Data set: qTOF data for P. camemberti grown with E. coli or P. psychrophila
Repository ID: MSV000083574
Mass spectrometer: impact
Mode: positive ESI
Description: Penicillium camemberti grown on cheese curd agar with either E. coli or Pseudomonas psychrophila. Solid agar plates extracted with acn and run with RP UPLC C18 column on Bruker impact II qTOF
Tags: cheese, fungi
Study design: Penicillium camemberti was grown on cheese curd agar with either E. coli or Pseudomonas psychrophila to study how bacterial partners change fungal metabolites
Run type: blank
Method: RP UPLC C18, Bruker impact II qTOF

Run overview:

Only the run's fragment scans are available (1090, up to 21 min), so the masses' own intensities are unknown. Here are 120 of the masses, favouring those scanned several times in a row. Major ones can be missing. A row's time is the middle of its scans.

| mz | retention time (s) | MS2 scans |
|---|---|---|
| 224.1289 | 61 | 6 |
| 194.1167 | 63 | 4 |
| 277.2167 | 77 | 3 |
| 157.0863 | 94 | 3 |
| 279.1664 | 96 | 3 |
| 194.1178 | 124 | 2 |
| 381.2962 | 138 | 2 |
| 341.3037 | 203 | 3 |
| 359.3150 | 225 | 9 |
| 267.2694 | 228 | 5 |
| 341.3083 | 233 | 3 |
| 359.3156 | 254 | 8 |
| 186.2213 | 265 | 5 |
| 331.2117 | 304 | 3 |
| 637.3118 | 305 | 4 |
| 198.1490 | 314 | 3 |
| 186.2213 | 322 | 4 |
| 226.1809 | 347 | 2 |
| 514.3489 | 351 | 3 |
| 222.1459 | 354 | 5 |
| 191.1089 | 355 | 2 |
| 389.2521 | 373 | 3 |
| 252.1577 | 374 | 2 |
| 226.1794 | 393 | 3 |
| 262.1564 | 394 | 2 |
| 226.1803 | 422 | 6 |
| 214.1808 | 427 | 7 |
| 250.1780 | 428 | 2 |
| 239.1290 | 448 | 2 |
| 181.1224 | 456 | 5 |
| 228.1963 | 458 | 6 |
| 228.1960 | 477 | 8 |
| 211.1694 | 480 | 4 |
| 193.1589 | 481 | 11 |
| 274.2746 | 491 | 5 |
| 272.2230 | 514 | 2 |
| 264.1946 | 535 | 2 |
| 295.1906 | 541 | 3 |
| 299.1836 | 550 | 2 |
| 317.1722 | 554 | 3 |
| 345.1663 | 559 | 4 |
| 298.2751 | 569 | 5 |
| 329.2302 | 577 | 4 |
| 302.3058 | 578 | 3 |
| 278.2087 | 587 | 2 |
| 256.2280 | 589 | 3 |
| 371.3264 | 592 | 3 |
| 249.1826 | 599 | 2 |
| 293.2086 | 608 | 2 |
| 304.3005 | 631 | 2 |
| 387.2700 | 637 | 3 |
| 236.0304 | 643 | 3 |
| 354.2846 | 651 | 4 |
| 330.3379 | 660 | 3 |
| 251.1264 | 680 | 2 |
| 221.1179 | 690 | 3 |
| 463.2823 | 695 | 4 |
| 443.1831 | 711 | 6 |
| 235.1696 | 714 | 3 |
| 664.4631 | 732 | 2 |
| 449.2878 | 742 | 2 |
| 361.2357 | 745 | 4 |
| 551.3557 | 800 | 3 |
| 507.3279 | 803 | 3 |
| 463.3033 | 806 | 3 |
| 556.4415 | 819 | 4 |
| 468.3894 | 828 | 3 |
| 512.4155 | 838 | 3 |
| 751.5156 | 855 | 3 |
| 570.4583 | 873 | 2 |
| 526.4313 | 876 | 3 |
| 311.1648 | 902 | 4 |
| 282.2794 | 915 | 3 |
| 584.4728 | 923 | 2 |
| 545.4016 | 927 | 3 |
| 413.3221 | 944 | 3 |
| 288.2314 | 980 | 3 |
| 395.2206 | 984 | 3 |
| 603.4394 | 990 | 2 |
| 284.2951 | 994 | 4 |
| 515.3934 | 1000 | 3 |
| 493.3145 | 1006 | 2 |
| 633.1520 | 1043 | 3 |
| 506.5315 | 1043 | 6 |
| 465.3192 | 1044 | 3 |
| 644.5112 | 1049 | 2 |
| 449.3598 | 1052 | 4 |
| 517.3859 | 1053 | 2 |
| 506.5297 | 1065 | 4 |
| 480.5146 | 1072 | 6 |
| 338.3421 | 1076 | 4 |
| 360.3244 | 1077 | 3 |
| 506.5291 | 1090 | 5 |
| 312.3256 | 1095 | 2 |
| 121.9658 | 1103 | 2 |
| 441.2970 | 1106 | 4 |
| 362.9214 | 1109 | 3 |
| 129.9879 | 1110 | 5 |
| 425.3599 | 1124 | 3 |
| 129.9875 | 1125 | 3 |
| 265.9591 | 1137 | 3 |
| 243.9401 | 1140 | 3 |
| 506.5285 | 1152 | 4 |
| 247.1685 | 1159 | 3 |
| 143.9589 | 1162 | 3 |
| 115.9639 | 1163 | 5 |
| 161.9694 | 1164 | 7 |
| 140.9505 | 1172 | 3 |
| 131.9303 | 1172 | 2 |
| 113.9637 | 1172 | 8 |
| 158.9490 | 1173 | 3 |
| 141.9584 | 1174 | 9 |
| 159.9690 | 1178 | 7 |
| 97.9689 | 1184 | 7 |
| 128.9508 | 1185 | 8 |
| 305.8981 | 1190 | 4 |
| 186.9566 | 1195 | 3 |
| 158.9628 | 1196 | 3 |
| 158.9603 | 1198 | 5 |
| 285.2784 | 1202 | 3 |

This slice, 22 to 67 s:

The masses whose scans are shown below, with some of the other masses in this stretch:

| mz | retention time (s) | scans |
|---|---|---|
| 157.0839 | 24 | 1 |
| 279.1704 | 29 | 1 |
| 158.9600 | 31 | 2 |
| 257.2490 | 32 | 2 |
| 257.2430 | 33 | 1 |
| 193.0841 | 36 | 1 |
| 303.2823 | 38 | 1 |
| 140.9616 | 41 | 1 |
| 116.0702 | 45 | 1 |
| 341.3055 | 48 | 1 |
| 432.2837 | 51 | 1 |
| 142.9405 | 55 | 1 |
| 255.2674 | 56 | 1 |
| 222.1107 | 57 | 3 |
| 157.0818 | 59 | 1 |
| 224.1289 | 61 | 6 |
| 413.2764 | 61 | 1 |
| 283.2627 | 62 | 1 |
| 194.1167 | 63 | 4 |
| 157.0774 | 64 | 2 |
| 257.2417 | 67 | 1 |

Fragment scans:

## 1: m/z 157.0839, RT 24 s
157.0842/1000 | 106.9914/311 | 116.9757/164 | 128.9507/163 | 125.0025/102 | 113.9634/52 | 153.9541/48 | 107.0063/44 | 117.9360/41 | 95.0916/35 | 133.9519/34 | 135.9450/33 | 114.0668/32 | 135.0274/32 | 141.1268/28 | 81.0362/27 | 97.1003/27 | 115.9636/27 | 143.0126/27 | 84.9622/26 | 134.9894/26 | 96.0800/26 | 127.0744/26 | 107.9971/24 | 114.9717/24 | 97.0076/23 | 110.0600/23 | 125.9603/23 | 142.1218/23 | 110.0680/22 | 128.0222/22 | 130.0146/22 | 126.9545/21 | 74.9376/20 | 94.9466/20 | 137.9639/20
Ion formula probably C6H14NaO3+. This spectrum alone may not be enough to confirm it.

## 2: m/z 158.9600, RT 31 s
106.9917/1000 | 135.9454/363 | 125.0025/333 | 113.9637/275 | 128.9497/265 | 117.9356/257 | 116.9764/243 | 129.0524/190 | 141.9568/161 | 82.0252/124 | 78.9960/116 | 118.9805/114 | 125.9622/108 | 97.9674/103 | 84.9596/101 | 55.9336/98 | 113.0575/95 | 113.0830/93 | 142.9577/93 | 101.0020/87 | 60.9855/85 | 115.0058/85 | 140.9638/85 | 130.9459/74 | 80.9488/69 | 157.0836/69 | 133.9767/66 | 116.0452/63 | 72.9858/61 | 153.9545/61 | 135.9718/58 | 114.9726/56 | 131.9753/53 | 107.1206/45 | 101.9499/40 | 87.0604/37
Likely inorganic or metal-containing ion.

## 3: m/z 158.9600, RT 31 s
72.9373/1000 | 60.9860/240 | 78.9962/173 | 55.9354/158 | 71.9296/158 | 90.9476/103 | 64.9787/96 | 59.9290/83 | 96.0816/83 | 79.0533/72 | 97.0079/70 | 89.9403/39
Likely inorganic or metal-containing ion.

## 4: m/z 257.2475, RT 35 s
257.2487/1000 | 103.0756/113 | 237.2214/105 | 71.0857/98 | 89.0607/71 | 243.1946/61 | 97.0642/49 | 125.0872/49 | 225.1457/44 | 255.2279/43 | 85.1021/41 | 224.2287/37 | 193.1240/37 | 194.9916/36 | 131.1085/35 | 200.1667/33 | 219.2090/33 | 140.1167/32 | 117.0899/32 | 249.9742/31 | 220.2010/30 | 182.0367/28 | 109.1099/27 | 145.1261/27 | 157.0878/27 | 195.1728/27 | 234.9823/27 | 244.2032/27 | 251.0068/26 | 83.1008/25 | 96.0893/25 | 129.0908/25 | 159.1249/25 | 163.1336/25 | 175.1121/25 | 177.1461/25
Ion formula probably C16H33O2+.

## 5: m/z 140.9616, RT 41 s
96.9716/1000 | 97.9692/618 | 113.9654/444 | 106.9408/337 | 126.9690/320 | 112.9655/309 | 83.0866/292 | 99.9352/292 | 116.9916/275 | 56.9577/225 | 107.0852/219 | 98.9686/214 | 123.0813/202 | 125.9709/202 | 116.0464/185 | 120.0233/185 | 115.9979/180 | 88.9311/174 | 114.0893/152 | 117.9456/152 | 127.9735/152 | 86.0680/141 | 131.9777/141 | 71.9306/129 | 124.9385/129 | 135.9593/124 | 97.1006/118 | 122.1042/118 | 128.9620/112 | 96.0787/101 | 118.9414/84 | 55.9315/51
Likely inorganic or metal-containing ion.

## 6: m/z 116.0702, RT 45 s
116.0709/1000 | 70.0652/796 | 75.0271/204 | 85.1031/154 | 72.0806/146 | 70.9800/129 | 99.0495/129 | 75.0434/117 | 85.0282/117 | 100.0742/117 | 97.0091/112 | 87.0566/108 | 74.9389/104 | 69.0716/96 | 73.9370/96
Likely formula C5H9NO2 ([M+H]+, ion C5H10NO2+).

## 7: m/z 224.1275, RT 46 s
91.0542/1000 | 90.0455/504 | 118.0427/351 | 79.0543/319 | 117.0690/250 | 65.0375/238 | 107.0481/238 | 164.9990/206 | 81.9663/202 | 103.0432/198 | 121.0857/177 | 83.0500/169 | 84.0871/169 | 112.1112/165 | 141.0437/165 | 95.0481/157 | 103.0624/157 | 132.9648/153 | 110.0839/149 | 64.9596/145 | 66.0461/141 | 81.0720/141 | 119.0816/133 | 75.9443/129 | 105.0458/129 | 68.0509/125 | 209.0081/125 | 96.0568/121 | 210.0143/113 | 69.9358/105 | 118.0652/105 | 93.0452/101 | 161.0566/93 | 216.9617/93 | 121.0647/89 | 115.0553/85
Ion formula probably C12H18NO3+.

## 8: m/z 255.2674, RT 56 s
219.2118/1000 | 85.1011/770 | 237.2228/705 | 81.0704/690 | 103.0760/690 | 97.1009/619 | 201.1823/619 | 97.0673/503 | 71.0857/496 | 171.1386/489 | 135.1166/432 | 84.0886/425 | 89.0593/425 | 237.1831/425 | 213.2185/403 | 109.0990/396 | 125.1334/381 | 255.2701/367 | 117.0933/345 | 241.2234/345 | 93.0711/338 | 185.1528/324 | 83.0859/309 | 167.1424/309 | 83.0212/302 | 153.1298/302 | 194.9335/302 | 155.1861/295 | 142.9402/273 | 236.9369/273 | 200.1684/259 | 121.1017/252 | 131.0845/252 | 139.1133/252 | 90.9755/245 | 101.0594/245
Ion formula probably C17H35O+. Much of the strong signal is not assigned to this ion.

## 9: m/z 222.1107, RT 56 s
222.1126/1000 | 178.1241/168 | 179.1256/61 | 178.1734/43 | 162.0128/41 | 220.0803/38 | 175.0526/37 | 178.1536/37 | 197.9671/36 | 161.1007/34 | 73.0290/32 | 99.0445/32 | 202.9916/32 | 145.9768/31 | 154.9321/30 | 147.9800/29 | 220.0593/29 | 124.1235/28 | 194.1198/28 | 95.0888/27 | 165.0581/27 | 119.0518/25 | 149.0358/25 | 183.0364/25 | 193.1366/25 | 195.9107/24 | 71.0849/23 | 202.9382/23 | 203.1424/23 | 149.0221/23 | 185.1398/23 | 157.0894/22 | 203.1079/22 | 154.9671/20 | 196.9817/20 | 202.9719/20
Ion formula probably C12H16NO3+. This scan alone may not settle the call.

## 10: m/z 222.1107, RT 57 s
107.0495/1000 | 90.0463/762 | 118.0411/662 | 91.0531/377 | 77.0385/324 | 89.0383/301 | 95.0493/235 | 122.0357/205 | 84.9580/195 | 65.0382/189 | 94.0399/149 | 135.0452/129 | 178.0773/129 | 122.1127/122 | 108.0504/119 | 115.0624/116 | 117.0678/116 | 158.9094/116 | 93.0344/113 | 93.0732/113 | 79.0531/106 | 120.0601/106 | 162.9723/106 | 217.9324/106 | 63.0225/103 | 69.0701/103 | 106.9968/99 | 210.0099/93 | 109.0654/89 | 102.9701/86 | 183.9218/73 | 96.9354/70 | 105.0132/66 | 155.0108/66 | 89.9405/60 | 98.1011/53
Ion formula probably C12H16NO3+.
Ranked candidates for C12H15NO3 [M+H]+:
2-(4-hydroxyphenyl)-1-morpholin-4-ylethanone, O=C(Cc1ccc(O)cc1)N1CCOCC1 (0.13)
not listed (0.87)
Peak formulas, by exact mass:
63.0225: C5H3+
65.0382: C5H5+
69.0701: C5H9+
77.0385: C6H5+
89.0383: C7H5+
90.0463: C7H6+•
93.0344: C6H5O+
95.0493: C6H7O+
107.0495: C7H7O+
109.0654: C7H9O+
118.0411: C8H6O+•
122.0357: C7H6O2+•
135.0452: C8H7O2+ (loss of C4H9NO)

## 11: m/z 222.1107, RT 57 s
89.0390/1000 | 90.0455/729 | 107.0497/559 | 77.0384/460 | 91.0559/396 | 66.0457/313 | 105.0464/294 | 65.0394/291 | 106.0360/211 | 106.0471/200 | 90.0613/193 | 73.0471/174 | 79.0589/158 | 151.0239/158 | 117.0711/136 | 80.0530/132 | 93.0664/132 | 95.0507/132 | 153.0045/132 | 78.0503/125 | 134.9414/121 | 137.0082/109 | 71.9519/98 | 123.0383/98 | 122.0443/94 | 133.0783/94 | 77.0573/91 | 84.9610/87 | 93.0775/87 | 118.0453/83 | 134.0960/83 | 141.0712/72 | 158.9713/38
Ion formula probably C12H16NO3+. This scan alone may not settle the call.

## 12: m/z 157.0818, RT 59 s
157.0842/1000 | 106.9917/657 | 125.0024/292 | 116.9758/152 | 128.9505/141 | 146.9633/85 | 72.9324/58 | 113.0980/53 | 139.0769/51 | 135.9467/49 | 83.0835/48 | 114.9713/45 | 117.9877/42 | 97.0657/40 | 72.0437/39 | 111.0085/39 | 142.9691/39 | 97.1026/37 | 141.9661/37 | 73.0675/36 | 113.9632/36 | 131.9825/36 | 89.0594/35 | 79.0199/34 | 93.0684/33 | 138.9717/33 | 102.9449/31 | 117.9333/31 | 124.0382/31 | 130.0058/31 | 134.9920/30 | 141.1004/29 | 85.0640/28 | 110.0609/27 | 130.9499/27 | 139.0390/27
Ion formula probably C6H14NaO3+. This spectrum alone may not be enough to confirm it. Much of the strong signal is not assigned to this ion.

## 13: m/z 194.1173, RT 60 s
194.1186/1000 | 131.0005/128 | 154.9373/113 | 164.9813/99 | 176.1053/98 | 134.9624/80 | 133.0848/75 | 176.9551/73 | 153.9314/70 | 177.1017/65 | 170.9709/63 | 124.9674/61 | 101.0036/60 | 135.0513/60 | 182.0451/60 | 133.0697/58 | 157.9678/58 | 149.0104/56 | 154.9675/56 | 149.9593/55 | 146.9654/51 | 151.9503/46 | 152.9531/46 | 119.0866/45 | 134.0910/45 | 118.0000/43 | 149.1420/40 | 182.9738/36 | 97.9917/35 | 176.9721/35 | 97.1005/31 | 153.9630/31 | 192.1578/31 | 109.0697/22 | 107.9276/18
Composition C11H16NO2+; not identified further. This scan alone may not settle the call.

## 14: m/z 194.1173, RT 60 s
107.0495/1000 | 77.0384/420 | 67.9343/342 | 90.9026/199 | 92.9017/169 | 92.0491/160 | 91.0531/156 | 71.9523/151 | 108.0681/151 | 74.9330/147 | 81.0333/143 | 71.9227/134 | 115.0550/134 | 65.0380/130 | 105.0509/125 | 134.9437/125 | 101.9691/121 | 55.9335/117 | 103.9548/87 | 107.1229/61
Composition C11H16NO2+; not identified further.
Peak formulas, by exact mass:
65.0380: C5H5+
77.0384: C6H5+
81.0333: C5H5O+
92.0491: C6H6N+
107.0495: C7H7O+ (loss of C4H9NO)
115.0550: C9H7+

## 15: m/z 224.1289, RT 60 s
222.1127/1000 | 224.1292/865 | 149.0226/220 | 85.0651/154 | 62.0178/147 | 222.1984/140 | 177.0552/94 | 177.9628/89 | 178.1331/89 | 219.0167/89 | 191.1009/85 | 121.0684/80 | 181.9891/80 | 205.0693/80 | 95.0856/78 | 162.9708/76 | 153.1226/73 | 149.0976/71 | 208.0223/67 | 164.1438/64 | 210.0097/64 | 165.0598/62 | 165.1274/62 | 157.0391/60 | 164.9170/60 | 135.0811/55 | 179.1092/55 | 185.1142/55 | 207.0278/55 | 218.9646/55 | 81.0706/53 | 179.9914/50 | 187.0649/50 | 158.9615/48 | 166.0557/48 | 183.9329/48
Ion formula probably C12H18NO3+. This scan alone may not settle the call.

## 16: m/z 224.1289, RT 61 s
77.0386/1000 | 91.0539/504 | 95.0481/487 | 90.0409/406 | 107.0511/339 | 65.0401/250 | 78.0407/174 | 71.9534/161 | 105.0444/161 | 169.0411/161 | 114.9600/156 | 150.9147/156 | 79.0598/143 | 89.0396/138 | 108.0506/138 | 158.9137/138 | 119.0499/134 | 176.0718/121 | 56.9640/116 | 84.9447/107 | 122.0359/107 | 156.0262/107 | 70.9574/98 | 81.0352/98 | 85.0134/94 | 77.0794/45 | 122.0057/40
Ion formula probably C12H18NO3+.

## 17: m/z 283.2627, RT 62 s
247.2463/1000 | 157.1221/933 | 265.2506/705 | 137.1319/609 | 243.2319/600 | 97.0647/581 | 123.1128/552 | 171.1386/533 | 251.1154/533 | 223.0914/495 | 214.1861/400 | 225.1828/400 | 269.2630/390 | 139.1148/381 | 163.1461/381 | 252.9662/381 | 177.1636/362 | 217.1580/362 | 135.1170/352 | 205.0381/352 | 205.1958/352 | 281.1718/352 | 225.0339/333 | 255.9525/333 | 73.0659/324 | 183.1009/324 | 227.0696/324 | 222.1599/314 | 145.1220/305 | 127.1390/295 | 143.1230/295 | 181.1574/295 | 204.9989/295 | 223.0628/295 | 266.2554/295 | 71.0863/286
Ion formula probably C18H35O2+.

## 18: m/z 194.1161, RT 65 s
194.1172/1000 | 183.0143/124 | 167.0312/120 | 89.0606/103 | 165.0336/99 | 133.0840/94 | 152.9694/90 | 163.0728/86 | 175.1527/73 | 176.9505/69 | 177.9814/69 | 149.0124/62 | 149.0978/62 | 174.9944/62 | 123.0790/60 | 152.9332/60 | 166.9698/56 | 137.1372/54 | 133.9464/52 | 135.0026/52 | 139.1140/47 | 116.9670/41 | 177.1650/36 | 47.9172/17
Ion formula probably C11H16NO2+. This scan alone may not settle the call.

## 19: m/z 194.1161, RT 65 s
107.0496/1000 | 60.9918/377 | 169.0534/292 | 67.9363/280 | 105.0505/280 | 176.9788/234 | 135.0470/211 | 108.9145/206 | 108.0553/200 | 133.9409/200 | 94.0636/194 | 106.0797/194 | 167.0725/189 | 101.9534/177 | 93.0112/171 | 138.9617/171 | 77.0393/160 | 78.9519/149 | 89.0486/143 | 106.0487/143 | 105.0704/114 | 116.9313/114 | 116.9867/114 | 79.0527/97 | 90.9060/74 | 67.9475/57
Composition C11H16NO2+; not identified further. This scan alone may not settle the call. Much of the strong signal is not assigned to this ion.

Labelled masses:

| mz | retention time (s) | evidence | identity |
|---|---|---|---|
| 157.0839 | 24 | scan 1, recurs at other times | tentatively C6H14NaO3+ (perhaps background, or a peak's tail) |
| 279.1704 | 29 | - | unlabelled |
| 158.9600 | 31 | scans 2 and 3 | probably an inorganic or metal-containing ion |
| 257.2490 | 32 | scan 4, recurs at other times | tentatively C16H33O2+ (perhaps background, or a peak's tail) |
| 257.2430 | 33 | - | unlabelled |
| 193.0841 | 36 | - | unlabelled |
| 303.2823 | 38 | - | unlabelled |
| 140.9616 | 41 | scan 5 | probably an inorganic or metal-containing ion |
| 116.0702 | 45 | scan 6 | probably C5H9NO2 [M+H]+ |
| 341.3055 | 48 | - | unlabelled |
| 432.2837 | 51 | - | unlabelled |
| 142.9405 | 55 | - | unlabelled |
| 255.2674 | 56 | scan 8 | tentatively C17H35O+ (the spectrum may be mixed) |
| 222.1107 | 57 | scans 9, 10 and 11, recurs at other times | tentatively C12H16NO3+ (perhaps background, or a peak's tail) |
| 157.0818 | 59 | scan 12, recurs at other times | tentatively C6H14NaO3+ (the spectrum may be mixed) (perhaps background, or a peak's tail) |
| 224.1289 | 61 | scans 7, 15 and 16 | tentatively C12H18NO3+ |
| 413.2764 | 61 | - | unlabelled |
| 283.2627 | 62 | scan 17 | tentatively C18H35O2+ |
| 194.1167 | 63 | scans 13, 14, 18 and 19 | probably C11H16NO2+ |
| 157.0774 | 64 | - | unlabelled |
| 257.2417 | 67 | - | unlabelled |